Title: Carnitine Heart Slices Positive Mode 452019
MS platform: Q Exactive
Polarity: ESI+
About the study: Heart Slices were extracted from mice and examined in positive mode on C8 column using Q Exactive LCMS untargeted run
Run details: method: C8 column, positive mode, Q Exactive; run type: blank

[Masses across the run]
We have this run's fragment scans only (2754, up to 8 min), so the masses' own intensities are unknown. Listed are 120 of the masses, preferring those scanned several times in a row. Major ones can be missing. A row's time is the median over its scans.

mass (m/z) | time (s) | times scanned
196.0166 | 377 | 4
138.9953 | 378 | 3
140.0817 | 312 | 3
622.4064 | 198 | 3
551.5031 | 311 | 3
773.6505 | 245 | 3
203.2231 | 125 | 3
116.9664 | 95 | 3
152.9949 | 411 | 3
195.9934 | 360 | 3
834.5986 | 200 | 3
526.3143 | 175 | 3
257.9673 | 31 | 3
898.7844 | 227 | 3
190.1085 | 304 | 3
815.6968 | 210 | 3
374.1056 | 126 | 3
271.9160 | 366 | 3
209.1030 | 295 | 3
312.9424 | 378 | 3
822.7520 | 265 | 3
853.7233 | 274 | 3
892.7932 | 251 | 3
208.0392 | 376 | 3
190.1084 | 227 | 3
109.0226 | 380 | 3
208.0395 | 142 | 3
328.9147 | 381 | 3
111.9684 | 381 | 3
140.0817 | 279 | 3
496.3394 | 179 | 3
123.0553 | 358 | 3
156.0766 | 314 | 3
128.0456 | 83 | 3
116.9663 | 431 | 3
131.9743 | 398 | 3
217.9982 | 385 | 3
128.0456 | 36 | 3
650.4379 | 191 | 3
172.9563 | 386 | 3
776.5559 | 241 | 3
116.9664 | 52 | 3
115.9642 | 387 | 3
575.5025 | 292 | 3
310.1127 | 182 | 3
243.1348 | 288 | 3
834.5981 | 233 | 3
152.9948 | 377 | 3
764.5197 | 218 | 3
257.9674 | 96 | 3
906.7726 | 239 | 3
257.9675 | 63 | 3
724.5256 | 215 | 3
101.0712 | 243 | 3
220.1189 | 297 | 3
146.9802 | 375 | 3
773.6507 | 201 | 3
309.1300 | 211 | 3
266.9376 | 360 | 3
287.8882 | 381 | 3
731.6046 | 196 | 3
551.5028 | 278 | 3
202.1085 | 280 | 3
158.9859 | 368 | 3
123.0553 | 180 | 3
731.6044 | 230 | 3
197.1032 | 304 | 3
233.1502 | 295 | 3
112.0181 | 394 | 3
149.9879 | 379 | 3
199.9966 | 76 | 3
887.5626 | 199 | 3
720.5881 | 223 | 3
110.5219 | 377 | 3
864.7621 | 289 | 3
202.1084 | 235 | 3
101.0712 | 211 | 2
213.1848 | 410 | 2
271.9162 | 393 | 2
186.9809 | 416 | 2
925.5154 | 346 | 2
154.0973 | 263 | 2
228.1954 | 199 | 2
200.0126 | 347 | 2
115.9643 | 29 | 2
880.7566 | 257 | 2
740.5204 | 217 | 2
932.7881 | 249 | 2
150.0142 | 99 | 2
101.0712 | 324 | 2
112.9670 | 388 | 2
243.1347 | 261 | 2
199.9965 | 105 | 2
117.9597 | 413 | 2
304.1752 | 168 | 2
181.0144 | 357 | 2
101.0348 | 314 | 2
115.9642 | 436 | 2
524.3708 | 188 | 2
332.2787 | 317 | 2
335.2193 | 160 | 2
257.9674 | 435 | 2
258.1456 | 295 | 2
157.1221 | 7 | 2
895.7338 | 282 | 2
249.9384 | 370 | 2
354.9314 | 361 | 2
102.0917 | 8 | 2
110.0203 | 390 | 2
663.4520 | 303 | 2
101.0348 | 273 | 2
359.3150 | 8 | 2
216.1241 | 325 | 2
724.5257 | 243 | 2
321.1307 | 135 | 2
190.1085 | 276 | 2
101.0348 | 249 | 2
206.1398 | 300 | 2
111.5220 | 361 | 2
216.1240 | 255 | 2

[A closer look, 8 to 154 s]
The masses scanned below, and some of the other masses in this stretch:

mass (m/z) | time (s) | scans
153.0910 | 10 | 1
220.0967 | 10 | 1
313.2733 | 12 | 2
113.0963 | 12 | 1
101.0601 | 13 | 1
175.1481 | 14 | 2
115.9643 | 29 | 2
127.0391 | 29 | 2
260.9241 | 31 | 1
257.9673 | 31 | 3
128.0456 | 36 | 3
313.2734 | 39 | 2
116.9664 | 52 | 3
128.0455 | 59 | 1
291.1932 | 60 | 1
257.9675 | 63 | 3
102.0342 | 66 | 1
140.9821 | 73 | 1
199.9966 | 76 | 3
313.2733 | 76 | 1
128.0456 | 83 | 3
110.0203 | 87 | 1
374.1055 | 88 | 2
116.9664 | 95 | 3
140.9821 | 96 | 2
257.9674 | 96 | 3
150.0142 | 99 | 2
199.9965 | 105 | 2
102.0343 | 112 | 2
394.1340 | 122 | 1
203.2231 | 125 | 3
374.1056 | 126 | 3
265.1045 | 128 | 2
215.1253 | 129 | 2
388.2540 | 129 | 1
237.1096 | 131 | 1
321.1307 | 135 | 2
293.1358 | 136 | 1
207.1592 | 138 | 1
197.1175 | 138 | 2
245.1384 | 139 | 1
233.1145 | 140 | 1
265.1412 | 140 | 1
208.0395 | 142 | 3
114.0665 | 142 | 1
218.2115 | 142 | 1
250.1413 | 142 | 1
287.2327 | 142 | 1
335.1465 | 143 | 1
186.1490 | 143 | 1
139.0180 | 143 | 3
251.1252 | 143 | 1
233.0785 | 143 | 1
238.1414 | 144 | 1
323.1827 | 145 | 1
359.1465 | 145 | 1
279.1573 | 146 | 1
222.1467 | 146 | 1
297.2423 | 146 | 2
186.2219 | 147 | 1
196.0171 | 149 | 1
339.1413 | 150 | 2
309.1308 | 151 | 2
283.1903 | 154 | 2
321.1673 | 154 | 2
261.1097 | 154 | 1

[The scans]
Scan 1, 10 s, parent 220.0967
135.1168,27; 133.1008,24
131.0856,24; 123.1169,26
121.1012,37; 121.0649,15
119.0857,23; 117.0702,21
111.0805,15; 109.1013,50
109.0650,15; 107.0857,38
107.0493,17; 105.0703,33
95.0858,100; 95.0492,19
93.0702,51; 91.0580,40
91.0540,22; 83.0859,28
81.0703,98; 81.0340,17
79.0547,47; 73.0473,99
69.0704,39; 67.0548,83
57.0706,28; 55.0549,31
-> Best ion formula, uncertain: C12H14NO3+. Confidence 0.68.
Assigned peaks:
- 55.0549: C4H7+
- 57.0706: C4H9+
- 67.0548: C5H7+
- 69.0704: C5H9+
- 79.0547: C6H7+
- 81.0340: C5H5O+
- 81.0703: C6H9+
- 83.0859: C6H11+
- 91.0540: C7H7+
- 93.0702: C7H9+
- 95.0492: C6H7O+
- 95.0858: C7H11+
- 105.0703: C8H9+
- 107.0493: C7H7O+
- 107.0857: C8H11+
- 109.0650: C7H9O+
- 111.0805: C7H11O+
- 117.0702: C9H9+
- 119.0857: C9H11+
- 121.0649: C8H9O+ (loss of C4H5NO2)
- 121.1012: C9H13+ (loss of C3HNO3)
- 131.0856: C10H11+ (loss of C2H3NO3)
- 133.1008: C10H13+ (loss of C2HNO3)

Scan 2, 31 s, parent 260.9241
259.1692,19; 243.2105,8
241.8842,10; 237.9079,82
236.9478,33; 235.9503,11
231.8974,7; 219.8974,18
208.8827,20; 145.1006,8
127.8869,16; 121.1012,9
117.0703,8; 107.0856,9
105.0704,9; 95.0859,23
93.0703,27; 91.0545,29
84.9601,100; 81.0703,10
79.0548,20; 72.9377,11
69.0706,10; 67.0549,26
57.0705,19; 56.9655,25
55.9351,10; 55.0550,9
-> By mass alone: 57.0705 C4H9+, 55.0550 C4H7+. Formula: undetermined. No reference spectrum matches.

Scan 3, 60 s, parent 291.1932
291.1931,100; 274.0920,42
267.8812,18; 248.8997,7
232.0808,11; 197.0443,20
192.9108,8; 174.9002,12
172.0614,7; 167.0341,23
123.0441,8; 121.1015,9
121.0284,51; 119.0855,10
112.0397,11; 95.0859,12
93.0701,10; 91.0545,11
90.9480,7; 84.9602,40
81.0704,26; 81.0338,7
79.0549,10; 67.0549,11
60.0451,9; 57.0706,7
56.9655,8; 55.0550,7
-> The ion is C16H28NaO3+. Another ion of the same compound would help confirm this.

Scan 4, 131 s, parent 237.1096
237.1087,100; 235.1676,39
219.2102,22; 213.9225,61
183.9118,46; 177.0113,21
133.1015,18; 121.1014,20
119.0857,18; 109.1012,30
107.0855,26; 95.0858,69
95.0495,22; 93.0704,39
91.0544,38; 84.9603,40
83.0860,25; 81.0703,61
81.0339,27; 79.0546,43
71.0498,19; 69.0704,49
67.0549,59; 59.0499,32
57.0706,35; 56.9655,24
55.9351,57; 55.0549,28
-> By mass alone: 121.1014 C9H13+, 109.1012 C8H13+, 107.0855 C8H11+, 95.0858 C7H11+, 95.0495 C6H7O+, 93.0704 C7H9+, 83.0860 C6H11+, 81.0703 C6H9+, 81.0339 C5H5O+, 79.0546 C6H7+, 71.0498 C4H7O+, 69.0704 C5H9+, 67.0549 C5H7+, 59.0499 C3H7O+, 57.0706 C4H9+, 55.0549 C4H7+. Formula: undetermined. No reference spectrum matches.

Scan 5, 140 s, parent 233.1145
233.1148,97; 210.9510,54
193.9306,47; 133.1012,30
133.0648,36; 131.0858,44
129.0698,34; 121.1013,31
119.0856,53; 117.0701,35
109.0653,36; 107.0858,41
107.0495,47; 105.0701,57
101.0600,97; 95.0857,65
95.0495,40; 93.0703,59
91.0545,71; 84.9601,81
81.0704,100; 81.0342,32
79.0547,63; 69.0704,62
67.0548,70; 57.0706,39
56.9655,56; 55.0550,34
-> Ion C12H18NaO3+, likely [M+Na]+ of C12H18O3; structure open. Another ion of the same compound would help confirm this. Confidence 0.76.
Assigned peaks:
- 55.0550: C4H7+
- 57.0706: C4H9+
- 67.0548: C5H7+
- 69.0704: C5H9+
- 79.0547: C6H7+
- 81.0342: C5H5O+
- 81.0704: C6H9+
- 91.0545: C7H7+
- 93.0703: C7H9+
- 95.0495: C6H7O+
- 95.0857: C7H11+
- 101.0600: C5H9O2+
- 105.0701: C8H9+
- 107.0495: C7H7O+
- 107.0858: C8H11+
- 109.0653: C7H9O+
- 117.0701: C9H9+
- 119.0856: C9H11+
- 121.1013: C9H13+
- 129.0698: C10H9+
- 131.0858: C10H11+
- 133.0648: C9H9O+
- 133.1012: C10H13+
- 233.1148: precursor

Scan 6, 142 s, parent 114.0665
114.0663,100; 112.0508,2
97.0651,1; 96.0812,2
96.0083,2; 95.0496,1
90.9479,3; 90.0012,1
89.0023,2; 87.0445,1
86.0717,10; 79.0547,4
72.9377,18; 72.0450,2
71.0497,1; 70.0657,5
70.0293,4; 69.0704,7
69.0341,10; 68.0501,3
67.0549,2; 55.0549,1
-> The ion is C4H8N3O+. This scan alone may not settle the call.

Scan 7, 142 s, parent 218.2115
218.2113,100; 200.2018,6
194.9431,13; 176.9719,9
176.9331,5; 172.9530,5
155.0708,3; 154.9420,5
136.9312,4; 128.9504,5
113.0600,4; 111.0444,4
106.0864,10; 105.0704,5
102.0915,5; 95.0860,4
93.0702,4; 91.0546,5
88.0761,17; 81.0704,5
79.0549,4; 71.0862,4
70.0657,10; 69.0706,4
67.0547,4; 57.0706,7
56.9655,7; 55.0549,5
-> The ion is C12H28NO2+.

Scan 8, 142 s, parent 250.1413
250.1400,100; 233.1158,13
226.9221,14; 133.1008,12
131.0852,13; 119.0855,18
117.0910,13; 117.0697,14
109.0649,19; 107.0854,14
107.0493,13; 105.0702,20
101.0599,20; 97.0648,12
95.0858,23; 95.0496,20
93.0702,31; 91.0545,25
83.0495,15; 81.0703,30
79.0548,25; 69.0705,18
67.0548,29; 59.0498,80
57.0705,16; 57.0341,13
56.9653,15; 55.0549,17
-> Losses from the precursor: NH3 to 233.1158. By mass alone: 109.0649 C7H9O+, 107.0854 C8H11+, 101.0599 C5H9O2+, 95.0858 C7H11+, 95.0496 C6H7O+, 93.0702 C7H9+, 83.0495 C5H7O+, 81.0703 C6H9+, 79.0548 C6H7+, 69.0705 C5H9+, 67.0548 C5H7+, 59.0498 C3H7O+, 57.0705 C4H9+, 57.0341 C3H5O+, 55.0549 C4H7+. Formula: undetermined. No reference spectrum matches.

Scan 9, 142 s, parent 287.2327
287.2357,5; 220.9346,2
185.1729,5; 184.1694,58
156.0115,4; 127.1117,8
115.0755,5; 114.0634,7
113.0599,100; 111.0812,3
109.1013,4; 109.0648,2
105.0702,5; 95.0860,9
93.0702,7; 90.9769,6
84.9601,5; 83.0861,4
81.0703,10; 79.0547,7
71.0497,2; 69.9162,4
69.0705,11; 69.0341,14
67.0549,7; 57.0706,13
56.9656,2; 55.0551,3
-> Best ion formula, uncertain: C15H31N2O3+. Confidence 0.54.
Assigned peaks:
- 57.0706: C4H9+
- 67.0549: C5H7+
- 69.0341: C4H5O+
- 69.0705: C5H9+
- 79.0547: C6H7+
- 81.0703: C6H9+
- 83.0861: C6H11+
- 93.0702: C7H9+
- 95.0860: C7H11+
- 105.0702: C8H9+
- 109.1013: C8H13+
- 113.0599: C6H9O2+
- 115.0755: C6H11O2+
- 127.1117: C8H15O+
- 184.1694: C11H22NO+
- 287.2357: precursor

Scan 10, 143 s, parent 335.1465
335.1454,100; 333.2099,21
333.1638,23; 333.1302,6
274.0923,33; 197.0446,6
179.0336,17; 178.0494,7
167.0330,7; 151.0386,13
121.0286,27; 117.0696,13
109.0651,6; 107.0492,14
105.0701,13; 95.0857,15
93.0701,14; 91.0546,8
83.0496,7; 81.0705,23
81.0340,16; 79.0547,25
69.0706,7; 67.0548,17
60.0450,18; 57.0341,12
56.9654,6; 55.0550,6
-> By mass alone: 117.0696 C9H9+, 109.0651 C7H9O+, 105.0701 C8H9+, 95.0857 C7H11+, 93.0701 C7H9+, 91.0546 C7H7+, 83.0496 C5H7O+, 81.0705 C6H9+, 81.0340 C5H5O+, 79.0547 C6H7+, 69.0706 C5H9+, 67.0548 C5H7+, 60.0450 C2H6NO+, 57.0341 C3H5O+, 55.0550 C4H7+. Often a marker: 91.0546 (benzyl or tropylium); isomers are possible. Formula: undetermined. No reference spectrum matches.

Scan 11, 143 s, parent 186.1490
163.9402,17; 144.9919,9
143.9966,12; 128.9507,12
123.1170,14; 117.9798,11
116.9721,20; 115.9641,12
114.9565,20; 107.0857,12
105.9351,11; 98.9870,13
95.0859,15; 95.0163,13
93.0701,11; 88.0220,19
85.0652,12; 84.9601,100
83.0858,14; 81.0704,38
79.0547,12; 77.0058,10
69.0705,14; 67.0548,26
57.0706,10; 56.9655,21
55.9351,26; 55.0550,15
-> Best ion formula, uncertain: C10H20NO2+. Some main peaks are unassigned, so the spectrum may be mixed.

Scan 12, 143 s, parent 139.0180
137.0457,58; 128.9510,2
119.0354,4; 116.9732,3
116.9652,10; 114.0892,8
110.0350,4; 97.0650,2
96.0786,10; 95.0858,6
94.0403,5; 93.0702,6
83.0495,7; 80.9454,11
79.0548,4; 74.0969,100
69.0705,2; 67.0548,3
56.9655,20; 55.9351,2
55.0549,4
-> Reads as inorganic or metal-containing ion. This scan alone may not settle the call. Confidence 0.78.

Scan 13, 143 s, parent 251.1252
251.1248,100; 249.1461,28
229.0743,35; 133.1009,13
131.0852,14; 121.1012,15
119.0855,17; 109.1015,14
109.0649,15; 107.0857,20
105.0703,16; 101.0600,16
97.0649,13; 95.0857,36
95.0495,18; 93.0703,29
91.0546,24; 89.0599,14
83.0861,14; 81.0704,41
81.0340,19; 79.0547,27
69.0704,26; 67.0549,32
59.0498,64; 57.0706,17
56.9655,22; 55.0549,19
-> Ion C12H20NaO4+, likely [M+Na]+ of C12H20O4; structure open. Another ion of the same compound would help confirm this. Confidence 0.76.
Assigned peaks:
- 55.0549: C4H7+
- 57.0706: C4H9+
- 59.0498: C3H7O+
- 67.0549: C5H7+
- 69.0704: C5H9+
- 79.0547: C6H7+
- 81.0340: C5H5O+
- 81.0704: C6H9+
- 83.0861: C6H11+
- 89.0599: C4H9O2+
- 91.0546: C7H7+
- 93.0703: C7H9+
- 95.0495: C6H7O+
- 95.0857: C7H11+
- 97.0649: C6H9O+
- 101.0600: C5H9O2+
- 105.0703: C8H9+
- 107.0857: C8H11+
- 109.0649: C7H9O+
- 109.1015: C8H13+
- 119.0855: C9H11+
- 121.1012: C9H13+
- 131.0852: C10H11+
- 133.1009: C10H13+
- 251.1248: precursor

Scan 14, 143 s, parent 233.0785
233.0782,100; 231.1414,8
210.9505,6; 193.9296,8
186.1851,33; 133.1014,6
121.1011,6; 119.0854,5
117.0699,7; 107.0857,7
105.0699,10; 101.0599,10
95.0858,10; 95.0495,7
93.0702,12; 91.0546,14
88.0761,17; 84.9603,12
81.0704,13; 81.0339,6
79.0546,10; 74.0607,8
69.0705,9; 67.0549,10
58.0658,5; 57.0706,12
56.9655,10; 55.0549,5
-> Best ion formula, uncertain: C11H14NaO4+. Confidence 0.66.
Assigned peaks:
- 55.0549: C4H7+
- 57.0706: C4H9+
- 67.0549: C5H7+
- 69.0705: C5H9+
- 79.0546: C6H7+
- 81.0339: C5H5O+
- 81.0704: C6H9+
- 91.0546: C7H7+
- 93.0702: C7H9+
- 95.0495: C6H7O+
- 95.0858: C7H11+
- 101.0599: C5H9O2+
- 105.0699: C8H9+
- 107.0857: C8H11+
- 117.0699: C9H9+
- 119.0854: C9H11+
- 121.1011: C9H13+
- 233.0782: precursor
Chance of each structure for C11H14O4 [M+Na]+:
- Dimethyl carbate, COC(=O)C1C2C=CC(C2)C1C(=O)OC: 0.25
- other: 0.75

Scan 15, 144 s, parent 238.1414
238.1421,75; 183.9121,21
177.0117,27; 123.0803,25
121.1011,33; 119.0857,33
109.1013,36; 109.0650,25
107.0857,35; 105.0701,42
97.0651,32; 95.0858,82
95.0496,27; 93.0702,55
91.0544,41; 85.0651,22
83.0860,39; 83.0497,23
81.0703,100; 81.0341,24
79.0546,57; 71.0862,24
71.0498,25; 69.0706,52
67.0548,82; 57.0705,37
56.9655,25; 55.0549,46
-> Best ion formula, uncertain: C11H21NNaO3+. Another ion of the same compound would help confirm this. Confidence 0.76.
Assigned peaks:
- 55.0549: C4H7+
- 57.0705: C4H9+
- 67.0548: C5H7+
- 69.0706: C5H9+
- 71.0498: C4H7O+
- 71.0862: C5H11+
- 79.0546: C6H7+
- 81.0341: C5H5O+
- 81.0703: C6H9+
- 83.0497: C5H7O+
- 83.0860: C6H11+
- 85.0651: C5H9O+
- 91.0544: C7H7+
- 93.0702: C7H9+
- 95.0496: C6H7O+
- 95.0858: C7H11+
- 97.0651: C6H9O+
- 105.0701: C8H9+
- 107.0857: C8H11+
- 109.0650: C7H9O+
- 109.1013: C8H13+
- 119.0857: C9H11+
- 121.1011: C9H13+
- 123.0803: C8H11O+
- 238.1421: precursor

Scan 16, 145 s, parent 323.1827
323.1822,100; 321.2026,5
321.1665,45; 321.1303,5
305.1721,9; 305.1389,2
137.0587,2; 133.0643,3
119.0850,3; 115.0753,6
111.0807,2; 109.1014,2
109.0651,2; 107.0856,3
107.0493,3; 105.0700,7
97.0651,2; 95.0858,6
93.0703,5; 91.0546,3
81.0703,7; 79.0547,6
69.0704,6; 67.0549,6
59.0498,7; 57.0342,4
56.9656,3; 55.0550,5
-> Best ion formula, uncertain: C16H28NaO5+. Another ion of the same compound would help confirm this. Confidence 0.89.
Assigned peaks:
- 55.0550: C4H7+
- 57.0342: C3H5O+
- 59.0498: C3H7O+
- 67.0549: C5H7+
- 69.0704: C5H9+
- 79.0547: C6H7+
- 81.0703: C6H9+
- 91.0546: C7H7+
- 93.0703: C7H9+
- 95.0858: C7H11+
- 97.0651: C6H9O+
- 105.0700: C8H9+
- 107.0493: C7H7O+
- 107.0856: C8H11+
- 109.0651: C7H9O+
- 109.1014: C8H13+
- 111.0807: C7H11O+
- 115.0753: C6H11O2+
- 119.0850: C9H11+
- 133.0643: C9H9O+
- 305.1721: C16H26NaO4+ (loss of H2O)
- 323.1822: precursor

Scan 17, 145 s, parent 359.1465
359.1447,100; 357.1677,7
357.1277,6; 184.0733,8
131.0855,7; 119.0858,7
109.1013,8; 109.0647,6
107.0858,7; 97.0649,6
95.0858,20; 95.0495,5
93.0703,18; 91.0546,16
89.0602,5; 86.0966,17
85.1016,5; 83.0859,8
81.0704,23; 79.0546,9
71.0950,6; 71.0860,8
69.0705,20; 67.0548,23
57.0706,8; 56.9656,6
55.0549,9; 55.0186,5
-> By mass alone: 131.0855 C10H11+, 119.0858 C9H11+, 109.1013 C8H13+, 107.0858 C8H11+, 97.0649 C6H9O+, 95.0858 C7H11+, 95.0495 C6H7O+, 93.0703 C7H9+, 91.0546 C7H7+, 89.0602 C4H9O2+, 86.0966 C5H12N+, 85.1016 C6H13+, 83.0859 C6H11+, 81.0704 C6H9+, 79.0546 C6H7+, 71.0860 C5H11+, 69.0705 C5H9+, 67.0548 C5H7+, 57.0706 C4H9+, 55.0549 C4H7+, 55.0186 C3H3O+. Often a marker: 91.0546 (benzyl or tropylium), 89.0602 (polyethylene glycol unit); isomers are possible. Formula: undetermined. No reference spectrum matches.

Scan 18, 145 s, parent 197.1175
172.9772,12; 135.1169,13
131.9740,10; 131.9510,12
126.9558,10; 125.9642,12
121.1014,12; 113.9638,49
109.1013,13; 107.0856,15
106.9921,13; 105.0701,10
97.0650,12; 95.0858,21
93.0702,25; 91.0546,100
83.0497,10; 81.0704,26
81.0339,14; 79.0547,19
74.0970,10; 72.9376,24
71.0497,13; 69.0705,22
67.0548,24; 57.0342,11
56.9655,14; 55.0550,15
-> Best ion formula, uncertain: C11H17O3+. This scan alone may not settle the call. Confidence 0.85.
Assigned peaks:
- 55.0550: C4H7+
- 57.0342: C3H5O+
- 67.0548: C5H7+
- 69.0705: C5H9+
- 71.0497: C4H7O+
- 79.0547: C6H7+
- 81.0339: C5H5O+
- 81.0704: C6H9+
- 83.0497: C5H7O+
- 91.0546: C7H7+
- 93.0702: C7H9+
- 95.0858: C7H11+
- 97.0650: C6H9O+
- 105.0701: C8H9+ (loss of C3H8O3)
- 107.0856: C8H11+ (loss of C3H6O3)
- 109.1013: C8H13+ (loss of C3H4O3)
- 121.1014: C9H13+ (loss of C2H4O3)
- 135.1169: C10H15+ (loss of CH2O3)

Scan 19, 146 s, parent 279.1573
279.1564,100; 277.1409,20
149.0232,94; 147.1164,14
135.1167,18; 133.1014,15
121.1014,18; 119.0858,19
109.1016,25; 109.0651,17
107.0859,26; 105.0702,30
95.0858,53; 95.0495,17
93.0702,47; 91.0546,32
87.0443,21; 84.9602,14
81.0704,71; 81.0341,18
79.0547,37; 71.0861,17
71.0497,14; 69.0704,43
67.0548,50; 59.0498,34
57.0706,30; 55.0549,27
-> Best ion formula, uncertain: C14H24NaO4+. Confidence 0.72.
Assigned peaks:
- 55.0549: C4H7+
- 57.0706: C4H9+
- 59.0498: C3H7O+
- 67.0548: C5H7+
- 69.0704: C5H9+
- 71.0497: C4H7O+
- 71.0861: C5H11+
- 79.0547: C6H7+
- 81.0341: C5H5O+
- 81.0704: C6H9+
- 87.0443: C4H7O2+
- 91.0546: C7H7+
- 93.0702: C7H9+
- 95.0495: C6H7O+
- 95.0858: C7H11+
- 105.0702: C8H9+
- 107.0859: C8H11+
- 109.0651: C7H9O+
- 109.1016: C8H13+
- 119.0858: C9H11+
- 121.1014: C9H13+
- 133.1014: C10H13+
- 135.1167: C10H15+
- 147.1164: C11H15+
- 279.1564: precursor

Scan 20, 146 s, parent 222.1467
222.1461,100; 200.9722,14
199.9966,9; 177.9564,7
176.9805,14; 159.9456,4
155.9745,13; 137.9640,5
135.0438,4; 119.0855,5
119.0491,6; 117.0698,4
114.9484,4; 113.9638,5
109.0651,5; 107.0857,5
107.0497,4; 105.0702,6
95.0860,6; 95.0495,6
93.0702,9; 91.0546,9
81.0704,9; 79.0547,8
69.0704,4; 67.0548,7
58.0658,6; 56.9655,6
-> The ion is C11H21NNaO2+. Another ion of the same compound would help confirm this. Confidence 0.94.
Assigned peaks:
- 58.0658: C3H8N+
- 67.0548: C5H7+
- 69.0704: C5H9+
- 79.0547: C6H7+
- 81.0704: C6H9+
- 91.0546: C7H7+
- 93.0702: C7H9+
- 95.0495: C6H7O+
- 95.0860: C7H11+
- 105.0702: C8H9+
- 107.0497: C7H7O+
- 107.0857: C8H11+
- 109.0651: C7H9O+
- 117.0698: C9H9+
- 119.0855: C9H11+
- 222.1461: precursor

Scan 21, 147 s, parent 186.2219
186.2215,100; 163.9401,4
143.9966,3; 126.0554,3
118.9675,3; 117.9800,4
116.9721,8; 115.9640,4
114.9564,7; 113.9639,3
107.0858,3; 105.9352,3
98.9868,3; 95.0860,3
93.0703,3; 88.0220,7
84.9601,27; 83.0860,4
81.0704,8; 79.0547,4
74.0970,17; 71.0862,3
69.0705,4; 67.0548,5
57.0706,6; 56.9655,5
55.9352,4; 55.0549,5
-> Best ion formula, uncertain: C12H28N+.

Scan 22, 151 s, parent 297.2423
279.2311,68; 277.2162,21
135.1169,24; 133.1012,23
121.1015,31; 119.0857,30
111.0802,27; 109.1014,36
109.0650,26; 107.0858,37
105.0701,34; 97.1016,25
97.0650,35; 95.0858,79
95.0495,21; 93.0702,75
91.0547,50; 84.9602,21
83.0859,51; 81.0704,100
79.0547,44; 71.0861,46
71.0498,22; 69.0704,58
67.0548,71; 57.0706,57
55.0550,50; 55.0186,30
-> The ion is C18H33O3+. Confidence 1.00.
Assigned peaks:
- 55.0186: C3H3O+
- 55.0550: C4H7+
- 57.0706: C4H9+
- 67.0548: C5H7+
- 69.0704: C5H9+
- 71.0498: C4H7O+
- 71.0861: C5H11+
- 79.0547: C6H7+
- 81.0704: C6H9+
- 83.0859: C6H11+
- 91.0547: C7H7+
- 93.0702: C7H9+
- 95.0495: C6H7O+
- 95.0858: C7H11+
- 97.0650: C6H9O+
- 97.1016: C7H13+
- 105.0701: C8H9+
- 107.0858: C8H11+
- 109.0650: C7H9O+
- 109.1014: C8H13+
- 111.0802: C7H11O+
- 119.0857: C9H11+
- 121.1015: C9H13+
- 133.1012: C10H13+
- 135.1169: C10H15+

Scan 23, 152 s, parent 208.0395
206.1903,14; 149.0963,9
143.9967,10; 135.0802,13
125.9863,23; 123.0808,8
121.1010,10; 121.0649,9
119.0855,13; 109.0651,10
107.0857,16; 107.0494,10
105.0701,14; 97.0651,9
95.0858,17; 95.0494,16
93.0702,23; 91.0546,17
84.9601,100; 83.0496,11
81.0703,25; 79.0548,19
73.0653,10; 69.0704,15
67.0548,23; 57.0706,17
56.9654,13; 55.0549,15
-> By mass alone: 83.0496 C5H7O+, 73.0653 C4H9O+, 69.0704 C5H9+, 67.0548 C5H7+, 57.0706 C4H9+, 55.0549 C4H7+. Formula: undetermined. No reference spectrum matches.

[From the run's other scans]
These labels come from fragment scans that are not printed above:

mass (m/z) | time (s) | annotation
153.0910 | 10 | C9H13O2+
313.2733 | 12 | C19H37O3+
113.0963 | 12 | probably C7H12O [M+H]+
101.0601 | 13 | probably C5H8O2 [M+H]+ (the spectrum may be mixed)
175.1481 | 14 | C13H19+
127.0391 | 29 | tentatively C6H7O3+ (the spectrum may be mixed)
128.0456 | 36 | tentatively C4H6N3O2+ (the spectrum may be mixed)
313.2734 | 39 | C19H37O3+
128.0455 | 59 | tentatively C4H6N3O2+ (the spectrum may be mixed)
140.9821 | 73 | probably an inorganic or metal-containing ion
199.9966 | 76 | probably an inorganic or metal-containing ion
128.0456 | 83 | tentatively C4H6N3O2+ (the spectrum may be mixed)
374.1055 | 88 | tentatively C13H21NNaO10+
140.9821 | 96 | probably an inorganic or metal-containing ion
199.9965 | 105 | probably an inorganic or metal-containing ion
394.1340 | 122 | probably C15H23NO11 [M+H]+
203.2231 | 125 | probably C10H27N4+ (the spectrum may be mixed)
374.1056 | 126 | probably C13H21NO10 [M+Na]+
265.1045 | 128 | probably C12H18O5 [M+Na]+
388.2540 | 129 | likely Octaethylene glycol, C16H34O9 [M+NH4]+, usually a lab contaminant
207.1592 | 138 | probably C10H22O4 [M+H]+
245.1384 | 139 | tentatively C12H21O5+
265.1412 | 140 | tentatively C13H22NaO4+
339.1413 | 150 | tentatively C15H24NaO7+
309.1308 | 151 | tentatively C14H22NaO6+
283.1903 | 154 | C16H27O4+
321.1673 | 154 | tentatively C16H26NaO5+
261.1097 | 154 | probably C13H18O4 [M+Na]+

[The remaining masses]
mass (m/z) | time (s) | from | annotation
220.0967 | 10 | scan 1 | tentatively C12H14NO3+
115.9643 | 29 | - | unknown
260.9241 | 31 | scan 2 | unknown
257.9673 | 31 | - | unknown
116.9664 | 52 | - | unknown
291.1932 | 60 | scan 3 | probably C16H28NaO3+
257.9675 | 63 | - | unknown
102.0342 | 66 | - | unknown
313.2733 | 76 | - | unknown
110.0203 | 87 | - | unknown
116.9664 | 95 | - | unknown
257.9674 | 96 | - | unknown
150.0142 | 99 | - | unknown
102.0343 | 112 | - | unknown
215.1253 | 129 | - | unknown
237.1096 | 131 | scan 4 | unknown
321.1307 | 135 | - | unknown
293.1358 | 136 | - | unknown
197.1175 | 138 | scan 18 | tentatively C11H17O3+
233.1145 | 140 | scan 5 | probably C12H18O3 [M+Na]+
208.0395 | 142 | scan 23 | unknown
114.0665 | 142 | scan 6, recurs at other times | probably C4H8N3O+ (perhaps background, or a peak's tail)
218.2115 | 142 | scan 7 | probably C12H28NO2+
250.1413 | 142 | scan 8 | unknown
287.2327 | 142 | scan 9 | tentatively C15H31N2O3+
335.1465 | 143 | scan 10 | unknown
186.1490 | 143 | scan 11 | tentatively C10H20NO2+ (the spectrum may be mixed)
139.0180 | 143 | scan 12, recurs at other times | probably an inorganic or metal-containing ion (perhaps background, or a peak's tail)
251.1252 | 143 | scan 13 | probably C12H20O4 [M+Na]+
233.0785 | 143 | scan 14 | tentatively C11H14NaO4+
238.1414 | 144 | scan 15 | tentatively C11H21NNaO3+
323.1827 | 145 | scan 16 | tentatively C16H28NaO5+
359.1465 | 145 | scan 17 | unknown
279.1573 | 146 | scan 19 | tentatively C14H24NaO4+
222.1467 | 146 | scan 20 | probably C11H21NNaO2+
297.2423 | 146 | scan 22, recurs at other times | C18H33O3+ (perhaps background, or a peak's tail)
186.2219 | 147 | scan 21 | tentatively C12H28N+
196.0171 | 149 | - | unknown